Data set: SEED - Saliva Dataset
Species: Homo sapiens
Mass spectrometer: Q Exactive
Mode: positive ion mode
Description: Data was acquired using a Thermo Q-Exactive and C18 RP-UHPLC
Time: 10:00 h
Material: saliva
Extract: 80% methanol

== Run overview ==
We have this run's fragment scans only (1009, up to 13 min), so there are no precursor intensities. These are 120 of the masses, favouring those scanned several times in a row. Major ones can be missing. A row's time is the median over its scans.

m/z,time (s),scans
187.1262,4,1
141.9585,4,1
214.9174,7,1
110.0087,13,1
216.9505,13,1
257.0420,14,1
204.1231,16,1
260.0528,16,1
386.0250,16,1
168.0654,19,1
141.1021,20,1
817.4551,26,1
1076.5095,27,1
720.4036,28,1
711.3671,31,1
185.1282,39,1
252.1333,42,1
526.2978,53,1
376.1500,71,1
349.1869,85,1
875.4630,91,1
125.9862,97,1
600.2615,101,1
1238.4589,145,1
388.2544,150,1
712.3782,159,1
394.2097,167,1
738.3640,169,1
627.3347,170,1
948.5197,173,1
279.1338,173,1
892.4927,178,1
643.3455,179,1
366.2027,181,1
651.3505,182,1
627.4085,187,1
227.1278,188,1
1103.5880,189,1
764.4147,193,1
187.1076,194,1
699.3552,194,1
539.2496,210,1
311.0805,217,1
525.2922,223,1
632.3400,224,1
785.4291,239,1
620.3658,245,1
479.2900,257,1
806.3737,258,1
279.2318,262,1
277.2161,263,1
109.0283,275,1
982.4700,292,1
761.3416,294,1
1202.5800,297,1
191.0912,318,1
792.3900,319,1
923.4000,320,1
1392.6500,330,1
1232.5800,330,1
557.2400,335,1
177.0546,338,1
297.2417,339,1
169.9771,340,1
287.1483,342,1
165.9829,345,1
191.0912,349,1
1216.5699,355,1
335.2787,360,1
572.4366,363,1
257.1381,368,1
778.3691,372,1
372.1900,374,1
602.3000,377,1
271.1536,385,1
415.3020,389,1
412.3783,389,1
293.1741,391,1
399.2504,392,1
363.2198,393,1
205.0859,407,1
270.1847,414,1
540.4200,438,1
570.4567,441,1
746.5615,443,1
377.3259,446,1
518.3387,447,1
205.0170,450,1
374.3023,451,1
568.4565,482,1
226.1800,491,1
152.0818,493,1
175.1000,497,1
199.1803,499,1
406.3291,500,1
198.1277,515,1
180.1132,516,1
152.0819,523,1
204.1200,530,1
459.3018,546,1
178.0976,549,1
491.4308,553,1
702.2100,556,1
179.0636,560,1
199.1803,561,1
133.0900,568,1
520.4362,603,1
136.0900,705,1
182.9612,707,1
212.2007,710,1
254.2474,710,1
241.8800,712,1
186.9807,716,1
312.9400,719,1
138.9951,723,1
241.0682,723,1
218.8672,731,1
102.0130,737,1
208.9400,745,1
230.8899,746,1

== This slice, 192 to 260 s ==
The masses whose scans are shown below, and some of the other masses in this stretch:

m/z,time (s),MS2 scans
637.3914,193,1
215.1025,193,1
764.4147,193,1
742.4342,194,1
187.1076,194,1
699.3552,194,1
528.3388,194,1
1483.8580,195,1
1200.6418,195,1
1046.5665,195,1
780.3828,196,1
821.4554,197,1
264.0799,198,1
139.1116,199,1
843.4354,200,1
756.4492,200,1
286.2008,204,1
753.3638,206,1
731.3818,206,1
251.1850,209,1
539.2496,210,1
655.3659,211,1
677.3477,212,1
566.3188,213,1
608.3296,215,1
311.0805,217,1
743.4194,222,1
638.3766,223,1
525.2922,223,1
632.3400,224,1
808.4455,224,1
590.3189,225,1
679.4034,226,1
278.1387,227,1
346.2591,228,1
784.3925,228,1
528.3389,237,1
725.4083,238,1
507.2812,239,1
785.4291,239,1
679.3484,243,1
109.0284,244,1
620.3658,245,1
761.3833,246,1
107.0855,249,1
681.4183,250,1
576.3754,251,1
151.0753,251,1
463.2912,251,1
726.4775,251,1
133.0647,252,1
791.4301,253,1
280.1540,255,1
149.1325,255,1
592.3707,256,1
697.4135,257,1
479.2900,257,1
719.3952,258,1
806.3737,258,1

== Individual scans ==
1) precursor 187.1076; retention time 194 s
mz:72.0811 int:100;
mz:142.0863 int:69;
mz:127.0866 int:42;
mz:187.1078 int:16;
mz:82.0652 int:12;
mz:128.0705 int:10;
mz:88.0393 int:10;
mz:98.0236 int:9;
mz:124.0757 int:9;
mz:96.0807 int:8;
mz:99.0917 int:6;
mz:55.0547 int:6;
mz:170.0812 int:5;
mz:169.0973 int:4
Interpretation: Composition C8H15N2O3+; not identified further.
Peaks:
  187.1078 precursor
  170.0812 C8H12NO3+ loss of NH3
  169.0973 C8H13N2O2+ loss of H2O
  142.0863 C7H12NO2+ loss of CH3NO
  128.0705 C6H10NO2+ loss of C2H5NO
  127.0866 C6H11N2O+ loss of C2H4O2
  124.0757 C7H10NO+ loss of CH5NO2
  99.0917 C5H11N2+ loss of C3H4O3
  98.0236 C4H4NO2+ loss of C4H11NO
  96.0807 C6H10N+ loss of C2H5NO3
  88.0393 C3H6NO2+ loss of C5H9NO
  82.0652 C5H8N+
  72.0811 C4H10N+
  55.0547 C4H7+

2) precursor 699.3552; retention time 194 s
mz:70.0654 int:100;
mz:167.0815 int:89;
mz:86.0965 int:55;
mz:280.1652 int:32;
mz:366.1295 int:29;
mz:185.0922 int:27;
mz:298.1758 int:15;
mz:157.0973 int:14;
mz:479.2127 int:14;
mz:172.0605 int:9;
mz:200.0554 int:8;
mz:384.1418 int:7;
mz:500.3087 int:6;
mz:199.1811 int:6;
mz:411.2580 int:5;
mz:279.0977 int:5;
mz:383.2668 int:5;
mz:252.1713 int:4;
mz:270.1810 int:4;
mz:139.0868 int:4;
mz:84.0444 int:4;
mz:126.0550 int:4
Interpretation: Ion C31H51N6O12+, likely [M+H]+ of C31H50N6O12; structure open.
Peaks:
  366.1295 C16H20N3O7+
  298.1758 C14H24N3O4+
  280.1652 C14H22N3O3+
  279.0977 C13H15N2O5+
  270.1810 C13H24N3O3+
  252.1713 C13H22N3O2+
  200.0554 C8H10NO5+
  199.1811 C11H23N2O+
  185.0922 C8H13N2O3+
  172.0605 C7H10NO4+
  167.0815 C8H11N2O2+
  157.0973 C7H13N2O2+
  139.0868 C7H11N2O+
  126.0550 C6H8NO2+
  86.0965 C5H12N+
  84.0444 C4H6NO+
  70.0654 C4H8N+

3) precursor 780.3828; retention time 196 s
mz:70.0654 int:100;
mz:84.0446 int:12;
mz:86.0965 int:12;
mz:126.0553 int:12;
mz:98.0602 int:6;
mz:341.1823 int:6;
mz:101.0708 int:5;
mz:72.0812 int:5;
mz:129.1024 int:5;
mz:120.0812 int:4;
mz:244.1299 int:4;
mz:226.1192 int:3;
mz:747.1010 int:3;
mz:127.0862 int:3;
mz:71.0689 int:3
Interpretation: Fragments with one fitting formula: 126.0553 C6H8NO2+, 101.0708 C4H9N2O+, 98.0602 C5H8NO+, 86.0965 C5H12N+, 84.0446 C4H6NO+, 70.0654 C4H8N+. Formula: undetermined. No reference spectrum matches.

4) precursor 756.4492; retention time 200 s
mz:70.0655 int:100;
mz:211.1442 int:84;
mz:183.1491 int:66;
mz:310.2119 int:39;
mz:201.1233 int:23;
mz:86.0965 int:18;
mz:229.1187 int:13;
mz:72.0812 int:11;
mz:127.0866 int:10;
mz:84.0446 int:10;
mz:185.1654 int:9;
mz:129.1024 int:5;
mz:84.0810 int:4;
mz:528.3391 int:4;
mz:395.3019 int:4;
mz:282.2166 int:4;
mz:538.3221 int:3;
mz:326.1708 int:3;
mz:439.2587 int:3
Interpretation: Fragments with one fitting formula: 129.1024 C6H13N2O+, 127.0866 C6H11N2O+, 86.0965 C5H12N+, 84.0446 C4H6NO+, 72.0812 C4H10N+, 70.0655 C4H8N+. Formula: undetermined. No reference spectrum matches.

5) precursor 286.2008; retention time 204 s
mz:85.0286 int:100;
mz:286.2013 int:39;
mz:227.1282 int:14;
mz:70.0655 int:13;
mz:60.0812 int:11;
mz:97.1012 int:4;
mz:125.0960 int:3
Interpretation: Composition C15H28NO4+; not identified further.
Peaks:
  286.2013 precursor
  227.1282 C12H19O4+ loss of C3H9N
  97.1012 C7H13+
  85.0286 C4H5O2+
  70.0655 C4H8N+
  60.0812 C3H10N+

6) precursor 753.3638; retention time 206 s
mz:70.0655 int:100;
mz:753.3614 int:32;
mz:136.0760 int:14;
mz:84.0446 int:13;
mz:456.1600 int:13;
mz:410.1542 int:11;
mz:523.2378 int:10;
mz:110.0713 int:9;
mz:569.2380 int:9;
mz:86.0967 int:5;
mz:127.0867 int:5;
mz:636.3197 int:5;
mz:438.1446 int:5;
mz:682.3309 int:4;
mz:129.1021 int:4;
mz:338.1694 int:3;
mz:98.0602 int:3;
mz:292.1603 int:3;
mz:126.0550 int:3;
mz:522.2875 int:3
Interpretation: Best ion formula, uncertain: C38H53N6O8S+.
Peaks:
  753.3614 precursor
  456.1600 C23H26N3O5S+
  438.1446 C18H24N5O6S+
  136.0760 C8H10NO+
  127.0867 C6H11N2O+
  110.0713 C5H8N3+
  86.0967 C5H12N+
  84.0446 C4H6NO+
  70.0655 C4H8N+
Chance of each structure for C38H52N6O8S [M+H]+:
  0.38 CSCCC(NC(=O)C1CCCN1C(=O)C(Cc1ccccc1)NC(=O)C1CCCN1C(=O)C(N)Cc1ccc(O)cc1)C(=O)NC(C(=O)O)C(C)C
  0.62 none of these

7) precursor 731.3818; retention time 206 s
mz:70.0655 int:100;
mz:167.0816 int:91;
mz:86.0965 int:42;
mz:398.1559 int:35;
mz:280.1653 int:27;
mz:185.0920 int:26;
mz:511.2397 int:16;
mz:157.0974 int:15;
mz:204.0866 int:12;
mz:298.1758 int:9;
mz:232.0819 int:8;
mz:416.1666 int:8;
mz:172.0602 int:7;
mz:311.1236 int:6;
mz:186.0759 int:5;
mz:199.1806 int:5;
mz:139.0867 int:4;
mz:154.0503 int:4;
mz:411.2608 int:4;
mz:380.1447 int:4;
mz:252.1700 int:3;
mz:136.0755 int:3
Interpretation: Fragments with one fitting formula: 167.0816 C8H11N2O2+, 157.0974 C7H13N2O2+, 86.0965 C5H12N+, 70.0655 C4H8N+. Formula: undetermined. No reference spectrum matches.

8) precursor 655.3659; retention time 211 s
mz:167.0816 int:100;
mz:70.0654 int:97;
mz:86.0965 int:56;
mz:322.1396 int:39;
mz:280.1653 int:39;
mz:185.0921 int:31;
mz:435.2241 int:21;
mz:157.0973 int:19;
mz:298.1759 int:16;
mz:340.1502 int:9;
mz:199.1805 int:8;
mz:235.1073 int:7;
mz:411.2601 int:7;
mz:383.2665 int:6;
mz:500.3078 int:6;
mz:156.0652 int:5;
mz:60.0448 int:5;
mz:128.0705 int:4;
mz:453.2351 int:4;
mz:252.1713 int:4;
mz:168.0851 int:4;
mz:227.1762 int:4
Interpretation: Fragments with one fitting formula: 167.0816 C8H11N2O2+, 157.0973 C7H13N2O2+, 86.0965 C5H12N+, 70.0654 C4H8N+. Formula: undetermined. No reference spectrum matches.

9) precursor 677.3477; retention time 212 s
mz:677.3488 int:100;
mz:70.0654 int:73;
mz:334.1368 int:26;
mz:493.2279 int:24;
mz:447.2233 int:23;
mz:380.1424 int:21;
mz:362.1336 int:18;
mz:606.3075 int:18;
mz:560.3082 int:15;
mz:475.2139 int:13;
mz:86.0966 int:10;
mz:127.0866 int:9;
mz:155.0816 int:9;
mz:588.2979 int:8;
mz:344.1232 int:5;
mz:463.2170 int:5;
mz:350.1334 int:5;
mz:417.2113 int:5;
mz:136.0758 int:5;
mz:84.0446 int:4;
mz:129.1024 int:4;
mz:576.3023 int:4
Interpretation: Fragments with one fitting formula: 155.0816 C7H11N2O2+, 136.0758 C8H10NO+, 129.1024 C6H13N2O+, 127.0866 C6H11N2O+, 86.0966 C5H12N+, 84.0446 C4H6NO+, 70.0654 C4H8N+. Formula: undetermined. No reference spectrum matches.

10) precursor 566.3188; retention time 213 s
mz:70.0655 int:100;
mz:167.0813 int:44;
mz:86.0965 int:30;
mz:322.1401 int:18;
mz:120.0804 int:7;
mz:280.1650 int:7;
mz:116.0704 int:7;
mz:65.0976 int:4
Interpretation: Fragments with one fitting formula: 120.0804 C8H10N+, 116.0704 C5H10NO2+, 86.0965 C5H12N+, 70.0655 C4H8N+. Formula: undetermined. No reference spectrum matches.

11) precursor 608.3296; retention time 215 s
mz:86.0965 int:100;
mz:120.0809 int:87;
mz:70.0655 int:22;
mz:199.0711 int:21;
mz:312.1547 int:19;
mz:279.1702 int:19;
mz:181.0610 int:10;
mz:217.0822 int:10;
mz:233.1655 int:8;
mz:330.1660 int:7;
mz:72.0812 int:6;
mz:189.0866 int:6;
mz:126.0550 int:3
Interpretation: Ion C29H46N5O9+, likely [M+H]+ of C29H45N5O9; structure open.
Peaks:
  330.1660 C14H24N3O6+
  312.1547 C14H22N3O5+
  279.1702 C15H23N2O3+
  233.1655 C14H21N2O+
  217.0822 C8H13N2O5+
  199.0711 C8H11N2O4+
  189.0866 C7H13N2O4+
  181.0610 C8H9N2O3+
  120.0809 C8H10N+
  86.0965 C5H12N+
  72.0812 C4H10N+
  70.0655 C4H8N+

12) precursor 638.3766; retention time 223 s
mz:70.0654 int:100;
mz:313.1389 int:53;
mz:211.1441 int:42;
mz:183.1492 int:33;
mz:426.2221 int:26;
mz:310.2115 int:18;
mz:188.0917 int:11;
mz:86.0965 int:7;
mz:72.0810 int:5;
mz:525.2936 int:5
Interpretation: Best ion formula, uncertain: C31H52N5O9+.
Peaks:
  426.2221 C20H32N3O7+
  313.1389 C14H21N2O6+
  310.2115 C16H28N3O3+
  211.1441 C11H19N2O2+
  188.0917 C8H14NO4+
  183.1492 C10H19N2O+
  86.0965 C5H12N+
  72.0810 C4H10N+
  70.0654 C4H8N+

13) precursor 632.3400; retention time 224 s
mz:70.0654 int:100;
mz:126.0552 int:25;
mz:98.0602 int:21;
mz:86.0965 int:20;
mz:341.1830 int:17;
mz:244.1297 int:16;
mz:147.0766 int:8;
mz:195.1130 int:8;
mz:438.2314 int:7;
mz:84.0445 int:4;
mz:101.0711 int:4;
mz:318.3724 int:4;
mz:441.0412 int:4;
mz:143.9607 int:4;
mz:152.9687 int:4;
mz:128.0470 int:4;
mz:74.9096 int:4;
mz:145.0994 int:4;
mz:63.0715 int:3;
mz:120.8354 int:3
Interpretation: Ion C30H46N7O8+, likely [M+H]+ of C30H45N7O8; structure open.
Peaks:
  438.2314 C15H32N7O8+
  341.1830 C15H25N4O5+
  195.1130 C10H15N2O2+
  147.0766 C5H11N2O3+
  126.0552 C6H8NO2+
  101.0711 C4H9N2O+
  98.0602 C5H8NO+
  86.0965 C5H12N+
  84.0445 C4H6NO+
  70.0654 C4H8N+
Chance of each structure for C30H45N7O8 [M+H]+:
  0.19 NC(=O)CCC(NC(=O)C1CCCN1C(=O)C1CCCN1C(=O)C1CCCN1C(=O)C1CCCN1C(=O)C1CCCN1)C(=O)O (in silico)
  0.81 none of these

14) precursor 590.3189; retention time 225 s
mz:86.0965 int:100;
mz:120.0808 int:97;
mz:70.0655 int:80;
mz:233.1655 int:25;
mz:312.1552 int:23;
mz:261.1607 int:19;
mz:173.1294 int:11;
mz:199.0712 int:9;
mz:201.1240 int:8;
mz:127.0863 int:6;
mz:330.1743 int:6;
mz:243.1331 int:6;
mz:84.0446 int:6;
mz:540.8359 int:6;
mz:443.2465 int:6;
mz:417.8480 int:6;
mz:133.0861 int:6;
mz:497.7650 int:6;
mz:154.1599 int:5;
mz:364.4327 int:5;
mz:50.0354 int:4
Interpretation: Ion C29H44N5O8+, likely [M+H]+ of C29H43N5O8; structure open. Likely class: Carboxylic acids and derivatives.
Peaks:
  312.1552 C14H22N3O5+
  261.1607 C15H21N2O2+
  243.1331 C11H19N2O4+
  233.1655 C14H21N2O+
  201.1240 C9H17N2O3+
  199.0712 C8H11N2O4+
  173.1294 C8H17N2O2+
  154.1599 C10H20N+
  127.0863 C6H11N2O+
  120.0808 C8H10N+
  86.0965 C5H12N+
  84.0446 C4H6NO+
  70.0655 C4H8N+

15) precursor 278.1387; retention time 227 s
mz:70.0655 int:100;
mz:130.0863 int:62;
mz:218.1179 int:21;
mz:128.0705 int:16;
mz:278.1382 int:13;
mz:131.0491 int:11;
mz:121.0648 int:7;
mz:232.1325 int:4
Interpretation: Ion C15H20NO4+, likely [M+H]+ of C15H19NO4; structure open. Likely class: Carboxylic acids and derivatives.
Peaks:
  278.1382 precursor
  218.1179 C13H16NO2+ loss of C2H4O2
  131.0491 C9H7O+
  130.0863 C6H12NO2+
  128.0705 C6H10NO2+
  121.0648 C8H9O+
  70.0655 C4H8N+
Chance of each structure for C15H19NO4 [M+H]+:
  0.21 COC(=O)C1CCCN1C(=O)C(O)Cc1ccccc1 (in silico)
  0.79 none of these

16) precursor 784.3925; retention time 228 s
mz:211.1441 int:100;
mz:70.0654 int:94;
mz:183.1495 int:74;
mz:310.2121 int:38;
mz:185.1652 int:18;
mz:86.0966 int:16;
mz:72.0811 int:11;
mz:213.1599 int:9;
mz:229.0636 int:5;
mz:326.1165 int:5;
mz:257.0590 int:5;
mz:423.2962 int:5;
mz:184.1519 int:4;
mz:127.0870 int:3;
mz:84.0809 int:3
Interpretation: Fragments with one fitting formula: 86.0966 C5H12N+, 72.0811 C4H10N+, 70.0654 C4H8N+. Formula: undetermined. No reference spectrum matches.

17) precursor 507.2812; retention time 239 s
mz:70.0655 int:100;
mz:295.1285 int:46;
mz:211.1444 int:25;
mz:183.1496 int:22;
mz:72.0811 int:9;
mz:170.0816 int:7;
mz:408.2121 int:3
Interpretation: Fragments with one fitting formula: 170.0816 C8H12NO3+, 72.0811 C4H10N+, 70.0655 C4H8N+. Formula candidates: C25H39N4O7+ 0.19. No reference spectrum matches.

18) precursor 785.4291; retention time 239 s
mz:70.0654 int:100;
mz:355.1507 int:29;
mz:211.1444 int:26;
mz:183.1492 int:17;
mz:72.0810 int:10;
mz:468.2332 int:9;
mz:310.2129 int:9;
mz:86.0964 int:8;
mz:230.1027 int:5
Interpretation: Fragments with one fitting formula: 86.0964 C5H12N+, 72.0810 C4H10N+, 70.0654 C4H8N+. Formula: undetermined. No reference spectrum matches.

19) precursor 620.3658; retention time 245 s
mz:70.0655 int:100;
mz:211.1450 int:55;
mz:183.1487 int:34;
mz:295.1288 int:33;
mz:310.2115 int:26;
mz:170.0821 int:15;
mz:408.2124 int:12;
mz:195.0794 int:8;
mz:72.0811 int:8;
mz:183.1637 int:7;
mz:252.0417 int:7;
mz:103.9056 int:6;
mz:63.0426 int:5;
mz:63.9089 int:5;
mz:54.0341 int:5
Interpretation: Fragments with one fitting formula: 72.0811 C4H10N+, 70.0655 C4H8N+, 54.0341 C3H4N+. Formula candidates: C29H55N3O9P+ 0.14. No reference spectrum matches.

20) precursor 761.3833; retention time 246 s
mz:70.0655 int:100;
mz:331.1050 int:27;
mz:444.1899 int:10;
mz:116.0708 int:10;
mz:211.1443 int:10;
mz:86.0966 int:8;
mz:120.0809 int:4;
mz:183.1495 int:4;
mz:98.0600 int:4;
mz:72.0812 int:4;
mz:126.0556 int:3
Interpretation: Fragments with one fitting formula: 116.0708 C5H10NO2+, 86.0966 C5H12N+, 70.0655 C4H8N+. Formula: undetermined. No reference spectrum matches.

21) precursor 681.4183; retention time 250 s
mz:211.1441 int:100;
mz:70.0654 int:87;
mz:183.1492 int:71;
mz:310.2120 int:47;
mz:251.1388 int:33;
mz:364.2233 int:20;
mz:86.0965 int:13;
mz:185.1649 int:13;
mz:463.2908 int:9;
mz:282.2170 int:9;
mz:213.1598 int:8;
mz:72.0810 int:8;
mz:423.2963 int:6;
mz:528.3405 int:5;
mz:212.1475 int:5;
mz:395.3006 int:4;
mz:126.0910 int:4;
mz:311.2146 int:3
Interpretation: Ion C33H57N6O9+, likely [M+H]+ of C33H56N6O9; structure open.
Peaks:
  528.3405 C25H46N5O7+
  364.2233 C19H30N3O4+
  310.2120 C16H28N3O3+
  282.2170 C15H28N3O2+
  251.1388 C13H19N2O3+
  213.1598 C11H21N2O2+
  211.1441 C11H19N2O2+
  185.1649 C10H21N2O+
  183.1492 C10H19N2O+
  86.0965 C5H12N+
  72.0810 C4H10N+
  70.0654 C4H8N+

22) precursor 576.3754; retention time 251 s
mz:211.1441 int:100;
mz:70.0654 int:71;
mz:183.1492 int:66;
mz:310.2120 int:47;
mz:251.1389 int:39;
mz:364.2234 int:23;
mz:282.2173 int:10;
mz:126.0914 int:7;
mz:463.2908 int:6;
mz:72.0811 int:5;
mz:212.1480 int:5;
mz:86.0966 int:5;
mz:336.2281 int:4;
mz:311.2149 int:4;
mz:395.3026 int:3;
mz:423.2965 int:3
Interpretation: Best ion formula, uncertain: C30H50N5O6+.
Peaks:
  463.2908 C24H39N4O5+
  364.2234 C19H30N3O4+
  336.2281 C18H30N3O3+
  310.2120 C16H28N3O3+
  282.2173 C15H28N3O2+
  251.1389 C13H19N2O3+
  211.1441 C11H19N2O2+
  183.1492 C10H19N2O+
  126.0914 C7H12NO+
  86.0966 C5H12N+
  72.0811 C4H10N+
  70.0654 C4H8N+

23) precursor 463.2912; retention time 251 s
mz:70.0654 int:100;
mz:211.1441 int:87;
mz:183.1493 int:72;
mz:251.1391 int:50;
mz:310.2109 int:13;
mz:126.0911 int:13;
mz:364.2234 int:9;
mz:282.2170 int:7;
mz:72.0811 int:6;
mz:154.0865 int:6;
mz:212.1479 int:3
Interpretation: Best ion formula, uncertain: C24H39N4O5+.
Peaks:
  364.2234 C19H30N3O4+ loss of C5H9NO
  282.2170 C15H28N3O2+
  251.1391 C13H19N2O3+
  211.1441 C11H19N2O2+
  183.1493 C10H19N2O+
  154.0865 C8H12NO2+
  126.0911 C7H12NO+
  72.0811 C4H10N+
  70.0654 C4H8N+

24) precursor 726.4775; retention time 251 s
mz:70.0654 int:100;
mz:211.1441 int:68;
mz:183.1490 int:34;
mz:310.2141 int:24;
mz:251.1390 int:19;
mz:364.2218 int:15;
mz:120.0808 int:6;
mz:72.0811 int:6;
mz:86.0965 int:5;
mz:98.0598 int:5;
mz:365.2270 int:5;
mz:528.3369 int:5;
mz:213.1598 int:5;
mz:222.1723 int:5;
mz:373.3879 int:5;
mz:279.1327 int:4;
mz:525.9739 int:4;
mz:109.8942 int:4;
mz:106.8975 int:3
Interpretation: Fragments with one fitting formula: 120.0808 C8H10N+, 86.0965 C5H12N+, 72.0811 C4H10N+, 70.0654 C4H8N+. Formula: undetermined. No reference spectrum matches.

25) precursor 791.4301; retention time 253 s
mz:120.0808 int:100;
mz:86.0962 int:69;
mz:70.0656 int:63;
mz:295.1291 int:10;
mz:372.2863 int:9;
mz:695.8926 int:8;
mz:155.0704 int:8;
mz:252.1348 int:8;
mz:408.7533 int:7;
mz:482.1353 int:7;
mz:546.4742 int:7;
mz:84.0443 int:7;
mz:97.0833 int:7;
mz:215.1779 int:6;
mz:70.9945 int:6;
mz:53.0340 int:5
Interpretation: Fragments with one fitting formula: 155.0704 C8H11O3+, 120.0808 C8H10N+, 86.0962 C5H12N+, 84.0443 C4H6NO+, 70.0656 C4H8N+. Formula: undetermined. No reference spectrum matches.

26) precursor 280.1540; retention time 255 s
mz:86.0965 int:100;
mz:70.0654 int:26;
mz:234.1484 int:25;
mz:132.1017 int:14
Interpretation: Composition C15H22NO4+; not identified further.
Peaks:
  234.1484 C14H20NO2+ loss of CH2O2
  132.1017 C6H14NO2+
  86.0965 C5H12N+
  70.0654 C4H8N+

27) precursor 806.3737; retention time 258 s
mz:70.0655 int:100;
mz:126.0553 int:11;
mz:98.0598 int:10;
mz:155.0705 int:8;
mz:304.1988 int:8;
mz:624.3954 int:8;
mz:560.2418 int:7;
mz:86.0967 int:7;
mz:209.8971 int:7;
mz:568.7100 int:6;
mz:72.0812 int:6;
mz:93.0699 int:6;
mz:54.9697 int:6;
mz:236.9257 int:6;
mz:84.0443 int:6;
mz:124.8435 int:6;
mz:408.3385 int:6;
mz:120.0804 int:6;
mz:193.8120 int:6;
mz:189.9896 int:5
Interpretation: Fragments with one fitting formula: 155.0705 C8H11O3+, 126.0553 C6H8NO2+, 120.0804 C8H10N+, 98.0598 C5H8NO+, 93.0699 C7H9+, 86.0967 C5H12N+, 84.0443 C4H6NO+, 72.0812 C4H10N+, 70.0655 C4H8N+. Formula: undetermined. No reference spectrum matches.

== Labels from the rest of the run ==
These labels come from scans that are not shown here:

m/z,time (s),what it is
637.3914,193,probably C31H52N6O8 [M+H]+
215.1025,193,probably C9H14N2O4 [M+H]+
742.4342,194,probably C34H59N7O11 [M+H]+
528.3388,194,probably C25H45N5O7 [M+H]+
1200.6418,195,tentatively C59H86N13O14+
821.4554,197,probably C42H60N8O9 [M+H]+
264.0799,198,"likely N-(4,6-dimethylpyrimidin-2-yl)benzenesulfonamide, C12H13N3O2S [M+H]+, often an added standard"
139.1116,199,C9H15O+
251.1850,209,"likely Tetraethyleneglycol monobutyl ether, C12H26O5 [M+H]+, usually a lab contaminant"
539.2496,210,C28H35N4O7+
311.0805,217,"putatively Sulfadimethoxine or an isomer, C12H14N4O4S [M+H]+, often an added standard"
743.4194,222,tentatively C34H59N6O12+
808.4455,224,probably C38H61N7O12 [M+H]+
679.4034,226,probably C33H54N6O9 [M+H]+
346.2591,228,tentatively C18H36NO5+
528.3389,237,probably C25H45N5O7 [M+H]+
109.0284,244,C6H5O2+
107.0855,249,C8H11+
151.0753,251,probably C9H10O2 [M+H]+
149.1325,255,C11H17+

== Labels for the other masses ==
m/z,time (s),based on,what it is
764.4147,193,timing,probably [M+Na]+ of the molecule that gives 742.4342 (C34H59N7O11)
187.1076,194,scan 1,C8H15N2O3+
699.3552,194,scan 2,probably C31H50N6O12 [M+H]+
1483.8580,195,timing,probably [2M+H]+ of the molecule that gives 742.4342 (C34H59N7O11)
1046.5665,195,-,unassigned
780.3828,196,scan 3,unassigned
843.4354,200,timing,probably [M+Na]+ of the molecule that gives 821.4554 (C42H60N8O9)
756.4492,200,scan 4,unassigned
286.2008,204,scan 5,C15H28NO4+
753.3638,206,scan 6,tentatively C38H53N6O8S+
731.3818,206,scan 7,unassigned
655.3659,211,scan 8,unassigned
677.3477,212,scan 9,unassigned
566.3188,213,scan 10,unassigned
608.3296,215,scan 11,probably C29H45N5O9 [M+H]+
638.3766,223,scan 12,tentatively C31H52N5O9+
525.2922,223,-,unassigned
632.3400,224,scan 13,probably C30H45N7O8 [M+H]+
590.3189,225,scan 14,probably C29H43N5O8 [M+H]+
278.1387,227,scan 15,probably C15H19NO4 [M+H]+
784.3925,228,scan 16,unassigned
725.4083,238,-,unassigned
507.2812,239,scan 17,unassigned
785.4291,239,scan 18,unassigned
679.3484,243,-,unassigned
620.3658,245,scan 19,unassigned
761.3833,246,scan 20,unassigned
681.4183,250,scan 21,probably C33H56N6O9 [M+H]+
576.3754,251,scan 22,tentatively C30H50N5O6+
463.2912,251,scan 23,tentatively C24H39N4O5+
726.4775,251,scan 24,unassigned
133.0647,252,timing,probably [M+H-H2O]+ of the molecule that gives 151.0753 (C9H10O2)
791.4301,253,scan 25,unassigned
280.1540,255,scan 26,C15H22NO4+
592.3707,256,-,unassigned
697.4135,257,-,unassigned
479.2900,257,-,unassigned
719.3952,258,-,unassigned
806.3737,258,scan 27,unassigned

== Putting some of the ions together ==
- At 194 s, 3 masses probably come from one molecule, C34H59N7O11: 742.4342 [M+H]+, 764.4147 [M+Na]+ and 1483.8580 [2M+H]+.
- At 197 s, 2 masses probably come from one molecule, C42H60N8O9: 821.4554 [M+H]+ and 843.4354 [M+Na]+.
- At 251 s, 2 masses probably come from one molecule, C9H10O2: 151.0753 [M+H]+ and 133.0647 [M+H-H2O]+.